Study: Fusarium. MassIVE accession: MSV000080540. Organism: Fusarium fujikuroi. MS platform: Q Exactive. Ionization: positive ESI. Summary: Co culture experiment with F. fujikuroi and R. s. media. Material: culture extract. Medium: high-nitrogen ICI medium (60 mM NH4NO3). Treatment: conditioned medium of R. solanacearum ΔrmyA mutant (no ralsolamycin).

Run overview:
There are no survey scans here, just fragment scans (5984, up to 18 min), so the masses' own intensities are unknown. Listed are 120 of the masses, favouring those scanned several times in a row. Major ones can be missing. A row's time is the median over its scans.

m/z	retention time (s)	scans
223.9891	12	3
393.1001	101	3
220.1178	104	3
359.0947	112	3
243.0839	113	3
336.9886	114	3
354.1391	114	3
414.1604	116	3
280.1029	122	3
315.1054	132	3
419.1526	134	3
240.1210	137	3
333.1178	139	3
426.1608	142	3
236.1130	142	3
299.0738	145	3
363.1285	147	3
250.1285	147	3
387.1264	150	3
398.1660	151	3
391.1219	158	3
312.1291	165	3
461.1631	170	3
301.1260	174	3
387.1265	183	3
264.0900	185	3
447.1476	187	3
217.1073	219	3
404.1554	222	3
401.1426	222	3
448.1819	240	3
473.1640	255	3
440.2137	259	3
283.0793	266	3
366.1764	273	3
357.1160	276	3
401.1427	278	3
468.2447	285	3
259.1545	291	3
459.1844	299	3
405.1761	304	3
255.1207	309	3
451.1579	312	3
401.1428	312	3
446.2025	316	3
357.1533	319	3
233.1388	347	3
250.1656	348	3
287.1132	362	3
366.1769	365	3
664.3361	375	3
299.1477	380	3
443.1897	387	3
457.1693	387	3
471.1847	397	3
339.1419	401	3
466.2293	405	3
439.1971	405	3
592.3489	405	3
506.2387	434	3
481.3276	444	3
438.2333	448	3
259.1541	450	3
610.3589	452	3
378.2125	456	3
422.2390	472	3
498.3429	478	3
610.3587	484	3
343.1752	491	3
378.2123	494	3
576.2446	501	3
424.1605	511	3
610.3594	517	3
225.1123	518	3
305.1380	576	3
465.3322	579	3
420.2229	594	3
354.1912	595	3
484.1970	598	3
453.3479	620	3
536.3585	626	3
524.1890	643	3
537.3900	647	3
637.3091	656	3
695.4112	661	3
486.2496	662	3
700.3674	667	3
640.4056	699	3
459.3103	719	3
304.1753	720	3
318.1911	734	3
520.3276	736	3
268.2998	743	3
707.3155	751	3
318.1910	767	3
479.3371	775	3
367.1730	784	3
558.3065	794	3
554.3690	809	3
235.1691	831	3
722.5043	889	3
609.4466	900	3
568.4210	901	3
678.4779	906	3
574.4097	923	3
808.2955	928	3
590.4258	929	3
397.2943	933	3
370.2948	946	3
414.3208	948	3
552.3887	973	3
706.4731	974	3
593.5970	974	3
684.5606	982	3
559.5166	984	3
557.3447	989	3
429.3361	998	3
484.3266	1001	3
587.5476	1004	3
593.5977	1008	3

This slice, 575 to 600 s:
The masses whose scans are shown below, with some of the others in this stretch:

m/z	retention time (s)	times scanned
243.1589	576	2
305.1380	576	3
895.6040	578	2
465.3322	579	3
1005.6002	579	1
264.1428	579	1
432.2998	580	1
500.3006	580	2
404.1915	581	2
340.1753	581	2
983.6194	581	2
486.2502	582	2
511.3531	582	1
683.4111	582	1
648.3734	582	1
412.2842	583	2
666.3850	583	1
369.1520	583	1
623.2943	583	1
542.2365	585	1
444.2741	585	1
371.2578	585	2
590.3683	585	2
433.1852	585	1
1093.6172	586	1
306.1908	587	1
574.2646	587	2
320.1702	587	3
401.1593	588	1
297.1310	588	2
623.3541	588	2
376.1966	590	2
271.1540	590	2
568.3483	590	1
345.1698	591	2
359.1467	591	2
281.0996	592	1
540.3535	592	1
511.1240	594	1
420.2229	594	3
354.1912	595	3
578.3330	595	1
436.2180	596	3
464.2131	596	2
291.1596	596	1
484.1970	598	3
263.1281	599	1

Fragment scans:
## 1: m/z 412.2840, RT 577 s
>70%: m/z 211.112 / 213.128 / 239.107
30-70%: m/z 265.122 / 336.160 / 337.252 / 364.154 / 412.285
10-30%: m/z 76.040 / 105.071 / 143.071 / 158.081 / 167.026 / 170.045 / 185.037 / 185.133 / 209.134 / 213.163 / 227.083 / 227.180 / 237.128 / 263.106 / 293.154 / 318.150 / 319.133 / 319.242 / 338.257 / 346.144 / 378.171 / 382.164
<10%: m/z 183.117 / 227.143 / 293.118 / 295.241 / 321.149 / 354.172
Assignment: Best ion formula, uncertain: C26H38NO3+. May be an in-source fragment.
Peak assignments: 412.285 C26H38NO3+ precursor; 337.252 C24H33O+ loss of C2H5NO2; 319.242 C24H31+ loss of C2H7NO3; 239.107 C16H15O2+; 237.128 C17H17O+; 227.180 C17H23+; 227.143 C16H19O+; 213.163 C16H21+; 213.128 C15H17O+; 211.112 C15H15O+; 209.134 C16H17+; 185.133 C14H17+; 183.117 C14H15+; 158.081 C7H12NO3+; 105.071 C8H9+; 76.040 C2H6NO2+

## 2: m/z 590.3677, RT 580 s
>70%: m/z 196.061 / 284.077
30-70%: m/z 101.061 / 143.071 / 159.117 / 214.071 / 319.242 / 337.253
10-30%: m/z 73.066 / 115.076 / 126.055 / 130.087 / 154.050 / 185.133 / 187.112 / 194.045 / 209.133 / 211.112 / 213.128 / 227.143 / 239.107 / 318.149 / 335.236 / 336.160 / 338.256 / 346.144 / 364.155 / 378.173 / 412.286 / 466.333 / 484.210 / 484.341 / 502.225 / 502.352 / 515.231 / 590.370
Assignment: C33H52NO8+; most likely C33H51NO8 as [M+H]+. No structure assigned.
Peak assignments: 590.370 C33H52NO8+ precursor; 466.333 C30H44NO3+; 412.286 C26H38NO3+; 364.155 C19H24O7+•; 346.144 C19H22O6+•; 337.253 C24H33O+; 336.160 C18H24O6+•; 319.242 C24H31+; 318.149 C21H20NO2+; 284.077 C12H14NO7+; 239.107 C16H15O2+; 227.143 C16H19O+; 214.071 C9H12NO5+; 213.128 C15H17O+; 211.112 C15H15O+; 209.133 C16H17+; 196.061 C9H10NO4+; 194.045 C9H8NO4+; 187.112 C13H15O+; 185.133 C14H17+; 159.117 C12H15+; 154.050 C7H8NO3+; 130.087 C6H12NO2+; 126.055 C6H8NO2+; 115.076 C6H11O2+; 101.061 C5H9O2+; 73.066 C4H9O+

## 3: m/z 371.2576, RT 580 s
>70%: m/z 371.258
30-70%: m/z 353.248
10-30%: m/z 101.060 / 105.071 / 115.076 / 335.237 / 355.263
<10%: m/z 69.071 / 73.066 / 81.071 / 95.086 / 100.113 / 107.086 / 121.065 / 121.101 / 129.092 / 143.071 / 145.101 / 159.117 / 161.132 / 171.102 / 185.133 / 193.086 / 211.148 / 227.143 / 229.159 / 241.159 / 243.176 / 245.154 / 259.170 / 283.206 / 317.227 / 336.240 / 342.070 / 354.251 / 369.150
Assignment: Composition C24H35O3+; not identified further.
Peak assignments: 371.258 C24H35O3+ precursor; 353.248 C24H33O2+ loss of H2O; 335.237 C24H31O+ loss of 2 H2O; 317.227 C24H29+ loss of 3 H2O; 283.206 C20H27O+ loss of C4H8O2; 259.170 C17H23O2+; 245.154 C16H21O2+; 243.176 C17H23O+; 241.159 C17H21O+; 229.159 C16H21O+; 227.143 C16H19O+; 211.148 C16H19+; 193.086 C11H13O3+; 185.133 C14H17+; 171.102 C9H15O3+; 161.132 C12H17+; 159.117 C12H15+; 145.101 C11H13+; 129.092 C7H13O2+; 121.101 C9H13+; 121.065 C8H9O+; 115.076 C6H11O2+; 107.086 C8H11+; 105.071 C8H9+; 101.060 C5H9O2+; 95.086 C7H11+; 81.071 C6H9+; 73.066 C4H9O+; 69.071 C5H9+

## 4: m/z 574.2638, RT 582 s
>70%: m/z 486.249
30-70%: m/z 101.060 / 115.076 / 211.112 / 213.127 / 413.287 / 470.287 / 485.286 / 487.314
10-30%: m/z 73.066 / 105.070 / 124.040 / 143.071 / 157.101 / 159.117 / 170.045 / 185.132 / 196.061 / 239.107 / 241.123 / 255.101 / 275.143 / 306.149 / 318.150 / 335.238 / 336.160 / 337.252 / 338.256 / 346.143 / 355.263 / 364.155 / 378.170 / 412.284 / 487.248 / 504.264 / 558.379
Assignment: Best ion formula, uncertain: C30H40NO10+.
Peak assignments: 504.264 C27H38NO8+ loss of C3H2O2; 486.249 C27H36NO7+ loss of C3H4O3; 412.284 C26H38NO3+; 378.170 C23H24NO4+; 364.155 C22H22NO4+; 355.263 C24H35O2+; 346.143 C19H22O6+•; 337.252 C24H33O+; 336.160 C21H22NO3+; 335.238 C24H31O+; 318.150 C21H20NO2+; 306.149 C20H20NO2+; 275.143 C20H19O+; 255.101 C16H15O3+; 241.123 C16H17O2+; 239.107 C16H15O2+; 213.127 C15H17O+; 211.112 C15H15O+; 196.061 C9H10NO4+; 185.132 C14H17+; 170.045 C7H8NO4+; 159.117 C12H15+; 157.101 C12H13+; 115.076 C6H11O2+; 105.070 C8H9+; 101.060 C5H9O2+; 73.066 C4H9O+

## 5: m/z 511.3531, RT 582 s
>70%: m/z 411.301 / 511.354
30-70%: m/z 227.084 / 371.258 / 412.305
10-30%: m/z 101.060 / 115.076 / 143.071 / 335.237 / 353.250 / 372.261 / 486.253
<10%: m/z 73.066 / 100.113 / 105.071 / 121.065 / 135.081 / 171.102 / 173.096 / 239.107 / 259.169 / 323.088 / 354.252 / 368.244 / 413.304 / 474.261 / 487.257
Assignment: Best ion formula, uncertain: C31H47N2O4+.
Peak assignments: 511.354 C31H47N2O4+ precursor; 411.301 C26H39N2O2+; 371.258 C24H35O3+; 353.250 C24H33O2+; 335.237 C24H31O+; 259.169 C17H23O2+; 239.107 C16H15O2+; 227.084 C13H11N2O2+; 173.096 C12H13O+; 171.102 C9H15O3+; 135.081 C9H11O+; 121.065 C8H9O+; 115.076 C6H11O2+; 105.071 C8H9+; 101.060 C5H9O2+; 100.113 C6H14N+; 73.066 C4H9O+

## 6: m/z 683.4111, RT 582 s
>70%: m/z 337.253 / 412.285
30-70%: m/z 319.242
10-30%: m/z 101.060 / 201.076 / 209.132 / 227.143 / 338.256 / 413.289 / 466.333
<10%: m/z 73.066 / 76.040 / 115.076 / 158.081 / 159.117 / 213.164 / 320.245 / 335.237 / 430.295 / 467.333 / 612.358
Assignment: Best ion formula, uncertain: C35H59N2O11+. Another ion of the same compound would help confirm this.
Peak assignments: 612.358 C35H50NO8+; 466.333 C27H46O6+•; 412.285 C26H38NO3+; 337.253 C24H33O+; 335.237 C24H31O+; 319.242 C24H31+; 227.143 C16H19O+; 213.164 C16H21+; 209.132 C16H17+; 201.076 C9H13O5+; 159.117 C12H15+; 158.081 C7H12NO3+; 115.076 C6H11O2+; 101.060 C5H9O2+; 76.040 C2H6NO2+; 73.066 C4H9O+

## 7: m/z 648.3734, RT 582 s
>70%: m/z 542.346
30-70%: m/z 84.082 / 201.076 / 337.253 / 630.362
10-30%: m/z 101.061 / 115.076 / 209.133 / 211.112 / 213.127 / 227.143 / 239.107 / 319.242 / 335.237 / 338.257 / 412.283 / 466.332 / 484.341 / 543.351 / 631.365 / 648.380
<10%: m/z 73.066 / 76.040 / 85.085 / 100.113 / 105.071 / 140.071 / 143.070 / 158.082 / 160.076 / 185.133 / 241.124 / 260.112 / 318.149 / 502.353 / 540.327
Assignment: Best ion formula, uncertain: C35H54NO10+. Another ion of the same compound would help confirm this.
Peak assignments: 648.380 C35H54NO10+ precursor; 542.346 C29H50O9+•; 502.353 C30H48NO5+; 484.341 C27H48O7+•; 466.332 C30H44NO3+; 412.283 C23H40O6+•; 337.253 C24H33O+; 335.237 C24H31O+; 319.242 C24H31+; 318.149 C21H20NO2+; 260.112 C11H18NO6+; 241.124 C16H17O2+; 239.107 C16H15O2+; 227.143 C16H19O+; 213.127 C15H17O+; 211.112 C15H15O+; 209.133 C16H17+; 201.076 C9H13O5+; 185.133 C14H17+; 160.076 C10H10NO+; 158.082 C7H12NO3+; 140.071 C7H10NO2+; 115.076 C6H11O2+; 105.071 C8H9+; 101.061 C5H9O2+; 100.113 C6H14N+; 84.082 C5H10N+; 76.040 C2H6NO2+; 73.066 C4H9O+

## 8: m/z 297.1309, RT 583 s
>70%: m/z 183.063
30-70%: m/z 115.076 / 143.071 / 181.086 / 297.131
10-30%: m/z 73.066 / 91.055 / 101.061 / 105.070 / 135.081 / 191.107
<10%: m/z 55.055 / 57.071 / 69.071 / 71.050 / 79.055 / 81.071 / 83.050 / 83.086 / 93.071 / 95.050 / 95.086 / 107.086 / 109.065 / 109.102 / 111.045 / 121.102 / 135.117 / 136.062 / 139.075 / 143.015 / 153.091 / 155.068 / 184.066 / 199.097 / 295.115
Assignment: C13H22NaO6+; most likely C13H22O6 as [M+Na]+. No structure assigned.
Peak assignments: 297.131 C13H22NaO6+ precursor; 199.097 C10H15O4+ loss of C3H7NaO2; 191.107 C12H15O2+; 183.063 C7H12NaO4+; 181.086 C10H13O3+; 155.068 C6H12NaO3+; 153.091 C9H13O2+; 139.075 C8H11O2+; 135.117 C10H15+; 135.081 C9H11O+; 121.102 C9H13+; 115.076 C6H11O2+; 111.045 C6H7O2+; 109.102 C8H13+; 109.065 C7H9O+; 107.086 C8H11+; 105.070 C8H9+; 101.061 C5H9O2+; 95.086 C7H11+; 95.050 C6H7O+; 93.071 C7H9+; 91.055 C7H7+; 83.086 C6H11+; 83.050 C5H7O+; 81.071 C6H9+; 79.055 C6H7+; 73.066 C4H9O+; 71.050 C4H7O+; 69.071 C5H9+; 57.071 C4H9+; 55.055 C4H7+

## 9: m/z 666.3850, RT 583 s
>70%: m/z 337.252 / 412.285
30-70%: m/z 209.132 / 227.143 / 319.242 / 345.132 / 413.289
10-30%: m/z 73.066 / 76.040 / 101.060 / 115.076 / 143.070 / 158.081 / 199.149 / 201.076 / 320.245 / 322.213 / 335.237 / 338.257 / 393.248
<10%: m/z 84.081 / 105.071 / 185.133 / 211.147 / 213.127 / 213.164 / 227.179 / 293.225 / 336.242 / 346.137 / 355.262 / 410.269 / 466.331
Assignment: C35H56NO11+; most likely C35H55NO11 as [M+H]+. No structure assigned.
Peak assignments: 466.331 C30H44NO3+; 412.285 C26H38NO3+; 410.269 C26H36NO3+; 393.248 C19H37O8+; 355.262 C24H35O2+; 337.252 C24H33O+; 335.237 C24H31O+; 322.213 C19H30O4+•; 319.242 C24H31+; 227.179 C17H23+; 227.143 C16H19O+; 213.164 C16H21+; 213.127 C15H17O+; 201.076 C9H13O5+; 199.149 C15H19+; 185.133 C14H17+; 158.081 C7H12NO3+; 115.076 C6H11O2+; 105.071 C8H9+; 101.060 C5H9O2+; 84.081 C5H10N+; 76.040 C2H6NO2+; 73.066 C4H9O+

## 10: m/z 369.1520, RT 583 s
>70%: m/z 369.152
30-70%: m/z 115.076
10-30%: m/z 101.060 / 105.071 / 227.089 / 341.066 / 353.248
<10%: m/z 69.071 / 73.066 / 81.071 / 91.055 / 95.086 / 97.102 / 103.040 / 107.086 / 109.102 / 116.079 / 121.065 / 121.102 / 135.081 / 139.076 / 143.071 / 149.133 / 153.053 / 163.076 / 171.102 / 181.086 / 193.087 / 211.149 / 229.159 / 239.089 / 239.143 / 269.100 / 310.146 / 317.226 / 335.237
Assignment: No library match. No formula scored well. Fragments with one fitting formula: 149.133 C11H17+, 121.102 C9H13+, 109.102 C8H13+, 107.086 C8H11+, 105.071 C8H9+, 103.040 C4H7O3+, 101.060 C5H9O2+, 97.102 C7H13+, 95.086 C7H11+, 91.055 C7H7+, 81.071 C6H9+, 73.066 C4H9O+, 69.071 C5H9+.

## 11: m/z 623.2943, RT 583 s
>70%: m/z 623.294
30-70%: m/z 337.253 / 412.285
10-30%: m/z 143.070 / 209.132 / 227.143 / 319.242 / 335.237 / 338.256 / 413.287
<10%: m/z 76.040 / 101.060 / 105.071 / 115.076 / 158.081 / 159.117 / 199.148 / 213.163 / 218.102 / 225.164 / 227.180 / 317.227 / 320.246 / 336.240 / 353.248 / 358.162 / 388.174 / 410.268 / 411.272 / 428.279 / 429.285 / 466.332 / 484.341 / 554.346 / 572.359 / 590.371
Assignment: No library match. No formula scored well. Fragments with one fitting formula: 159.117 C12H15+, 105.071 C8H9+, 101.060 C5H9O2+, 76.040 C2H6NO2+.

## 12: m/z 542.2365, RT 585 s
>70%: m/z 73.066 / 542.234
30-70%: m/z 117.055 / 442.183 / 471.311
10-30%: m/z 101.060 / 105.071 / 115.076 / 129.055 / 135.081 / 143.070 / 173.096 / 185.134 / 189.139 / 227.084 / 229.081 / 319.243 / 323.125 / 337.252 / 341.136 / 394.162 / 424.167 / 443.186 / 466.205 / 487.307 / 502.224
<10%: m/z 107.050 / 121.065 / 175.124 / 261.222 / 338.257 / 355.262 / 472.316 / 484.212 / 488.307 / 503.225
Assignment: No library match. No formula scored well. Fragments with one fitting formula: 117.055 C5H9O3+, 107.050 C7H7O+, 105.071 C8H9+, 101.060 C5H9O2+, 73.066 C4H9O+.

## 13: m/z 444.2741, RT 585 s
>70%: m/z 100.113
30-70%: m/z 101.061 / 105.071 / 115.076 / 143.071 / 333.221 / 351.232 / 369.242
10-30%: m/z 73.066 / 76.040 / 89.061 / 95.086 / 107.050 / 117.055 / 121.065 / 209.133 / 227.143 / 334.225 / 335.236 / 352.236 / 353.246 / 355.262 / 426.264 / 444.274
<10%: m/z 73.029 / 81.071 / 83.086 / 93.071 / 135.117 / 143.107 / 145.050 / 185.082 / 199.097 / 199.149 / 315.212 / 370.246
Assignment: Best ion formula, uncertain: C26H38NO5+.
Peak assignments: 444.274 C26H38NO5+ precursor; 426.264 C26H36NO4+ loss of H2O; 369.242 C24H33O3+ loss of C2H5NO2; 355.262 C24H35O2+ loss of C2H3NO3; 351.232 C24H31O2+ loss of C2H7NO3; 333.221 C24H29O+; 315.212 C24H27+; 227.143 C16H19O+; 209.133 C16H17+; 199.149 C15H19+; 199.097 C10H15O4+; 185.082 C9H13O4+; 145.050 C6H9O4+; 143.107 C8H15O2+; 135.117 C10H15+; 121.065 C8H9O+; 117.055 C5H9O3+; 115.076 C6H11O2+; 107.050 C7H7O+; 105.071 C8H9+; 101.061 C5H9O2+; 100.113 C6H14N+; 95.086 C7H11+; 93.071 C7H9+; 83.086 C6H11+; 81.071 C6H9+; 76.040 C2H6NO2+; 73.066 C4H9O+; 73.029 C3H5O2+

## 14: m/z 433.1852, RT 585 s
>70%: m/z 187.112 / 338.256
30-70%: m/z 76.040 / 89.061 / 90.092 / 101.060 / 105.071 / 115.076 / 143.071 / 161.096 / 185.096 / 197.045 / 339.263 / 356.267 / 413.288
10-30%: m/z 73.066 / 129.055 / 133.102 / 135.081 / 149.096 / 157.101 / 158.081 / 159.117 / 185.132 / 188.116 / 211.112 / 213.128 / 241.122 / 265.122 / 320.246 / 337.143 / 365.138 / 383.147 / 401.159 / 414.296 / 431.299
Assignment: C23H29O8+; most likely C23H28O8 as [M+H]+. No structure assigned.
Peak assignments: 401.159 C22H25O7+ loss of CH4O; 365.138 C22H21O5+; 337.143 C21H21O4+; 265.122 C18H17O2+; 241.122 C16H17O2+; 213.128 C15H17O+; 211.112 C15H15O+; 197.045 C9H9O5+; 187.112 C13H15O+; 185.132 C14H17+; 185.096 C13H13O+; 161.096 C11H13O+; 159.117 C12H15+; 157.101 C12H13+; 149.096 C10H13O+; 135.081 C9H11O+; 133.102 C10H13+; 129.055 C6H9O3+; 115.076 C6H11O2+; 105.071 C8H9+; 101.060 C5H9O2+; 89.061 C4H9O2+; 73.066 C4H9O+

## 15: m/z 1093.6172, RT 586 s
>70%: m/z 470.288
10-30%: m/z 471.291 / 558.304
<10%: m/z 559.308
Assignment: Best ion formula, uncertain: C58H90N2NaO16+.

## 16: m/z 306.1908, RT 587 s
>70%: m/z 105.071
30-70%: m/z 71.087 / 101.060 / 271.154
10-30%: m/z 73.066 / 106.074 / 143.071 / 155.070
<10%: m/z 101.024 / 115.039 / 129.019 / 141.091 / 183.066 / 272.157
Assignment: C14H28NO6+; most likely C14H24O6 as [M+NH4]+. No structure assigned.
Peak assignments: 271.154 C14H23O5+ loss of H2O + NH3; 155.070 C8H11O3+; 141.091 C8H13O2+; 129.019 C5H5O4+; 115.039 C5H7O3+; 105.071 C8H9+; 101.060 C5H9O2+; 101.024 C4H5O3+; 73.066 C4H9O+; 71.087 C5H11+

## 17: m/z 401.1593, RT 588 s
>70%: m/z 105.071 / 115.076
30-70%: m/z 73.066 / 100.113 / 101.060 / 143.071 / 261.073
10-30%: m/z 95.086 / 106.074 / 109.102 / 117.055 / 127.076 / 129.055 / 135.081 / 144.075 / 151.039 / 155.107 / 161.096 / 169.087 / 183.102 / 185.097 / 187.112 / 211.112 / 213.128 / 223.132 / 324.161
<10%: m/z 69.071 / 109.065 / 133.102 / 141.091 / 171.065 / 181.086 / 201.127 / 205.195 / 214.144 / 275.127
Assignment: C22H25O7+; most likely C22H24O7 as [M+H]+. No structure assigned. A better scan would help confirm this.
Peak assignments: 275.127 C16H19O4+; 213.128 C15H17O+; 211.112 C15H15O+; 201.127 C14H17O+; 187.112 C13H15O+; 185.097 C13H13O+; 183.102 C10H15O3+; 181.086 C10H13O3+; 171.065 C8H11O4+; 169.087 C9H13O3+; 161.096 C11H13O+; 155.107 C9H15O2+; 151.039 C8H7O3+; 141.091 C8H13O2+; 135.081 C9H11O+; 133.102 C10H13+; 129.055 C6H9O3+; 127.076 C7H11O2+; 117.055 C5H9O3+; 115.076 C6H11O2+; 109.102 C8H13+; 109.065 C7H9O+; 105.071 C8H9+; 101.060 C5H9O2+; 95.086 C7H11+; 73.066 C4H9O+; 69.071 C5H9+

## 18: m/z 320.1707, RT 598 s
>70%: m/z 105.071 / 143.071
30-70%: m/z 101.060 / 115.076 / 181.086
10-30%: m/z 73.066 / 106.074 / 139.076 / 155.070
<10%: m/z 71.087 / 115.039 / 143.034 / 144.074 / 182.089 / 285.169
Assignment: C14H26NO7+; most likely C14H22O7 as [M+NH4]+. No structure assigned. A better scan would help confirm this.
Peak assignments: 155.070 C8H11O3+; 143.034 C6H7O4+; 139.076 C8H11O2+; 115.076 C6H11O2+; 115.039 C5H7O3+; 105.071 C8H9+; 101.060 C5H9O2+; 73.066 C4H9O+; 71.087 C5H11+

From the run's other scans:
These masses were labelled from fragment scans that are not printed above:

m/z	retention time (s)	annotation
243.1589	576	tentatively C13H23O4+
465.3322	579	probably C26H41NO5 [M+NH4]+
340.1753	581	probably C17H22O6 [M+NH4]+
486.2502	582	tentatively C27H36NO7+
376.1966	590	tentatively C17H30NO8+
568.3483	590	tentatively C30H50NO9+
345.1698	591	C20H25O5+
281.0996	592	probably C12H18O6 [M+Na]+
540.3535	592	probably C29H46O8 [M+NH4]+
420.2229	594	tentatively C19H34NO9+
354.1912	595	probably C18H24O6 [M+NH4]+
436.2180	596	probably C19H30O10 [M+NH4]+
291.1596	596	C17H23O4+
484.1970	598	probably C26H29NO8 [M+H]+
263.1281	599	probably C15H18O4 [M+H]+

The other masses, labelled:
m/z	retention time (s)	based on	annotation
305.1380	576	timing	probably [M+H-H2O]+ of the molecule that gives 340.1753 (C17H22O6)
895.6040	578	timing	probably [2M+H]+ of the molecule that gives 465.3322 (C26H41NO5)
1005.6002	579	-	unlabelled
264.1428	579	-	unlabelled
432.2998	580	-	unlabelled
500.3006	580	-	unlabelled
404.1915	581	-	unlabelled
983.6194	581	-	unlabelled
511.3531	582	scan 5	tentatively C31H47N2O4+
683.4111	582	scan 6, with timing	probably [M+NH4]+ of the molecule that gives 666.3850 (C35H55NO11)
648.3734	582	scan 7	tentatively C35H54NO10+
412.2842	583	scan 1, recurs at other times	tentatively C26H38NO3+ (perhaps background, or a peak's tail)
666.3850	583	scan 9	probably C35H55NO11 [M+H]+
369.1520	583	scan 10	unlabelled
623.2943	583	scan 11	unlabelled
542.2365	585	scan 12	unlabelled
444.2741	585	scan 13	tentatively C26H38NO5+
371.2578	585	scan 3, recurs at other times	C24H35O3+ (perhaps background, or a peak's tail)
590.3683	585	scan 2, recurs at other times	probably C33H51NO8 [M+H]+ (perhaps background, or a peak's tail)
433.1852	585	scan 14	probably C23H28O8 [M+H]+
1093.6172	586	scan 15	tentatively C58H90N2NaO16+
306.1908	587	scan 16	probably C14H24O6 [M+NH4]+
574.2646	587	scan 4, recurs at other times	tentatively C30H40NO10+ (perhaps background, or a peak's tail)
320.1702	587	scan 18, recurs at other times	probably C14H22O7 [M+NH4]+ (perhaps background, or a peak's tail)
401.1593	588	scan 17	probably C22H24O7 [M+H]+
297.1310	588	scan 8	probably C13H22O6 [M+Na]+
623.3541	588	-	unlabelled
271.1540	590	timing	probably [M+H-H2O]+ of the molecule that gives 306.1908 (C14H24O6)
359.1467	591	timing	probably [M+Na]+ of the molecule that gives 354.1912 (C18H24O6)
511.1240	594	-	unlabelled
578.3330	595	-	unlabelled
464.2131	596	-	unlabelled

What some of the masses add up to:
- At 579 s, 2 masses probably come from one molecule, C26H41NO5: 465.3322 [M+NH4]+ and 895.6040 [2M+H]+.
- At 581 s, 2 masses probably come from one molecule, C17H22O6: 340.1753 [M+NH4]+ and 305.1380 [M+H-H2O]+.
- At 583 s, 2 masses probably come from one molecule, C35H55NO11: 666.3850 [M+H]+ and 683.4111 [M+NH4]+.
- At 587 s, 2 masses probably come from one molecule, C14H24O6: 306.1908 [M+NH4]+ and 271.1540 [M+H-H2O]+.
- At 595 s, 2 masses probably come from one molecule, C18H24O6: 354.1912 [M+NH4]+ and 359.1467 [M+Na]+.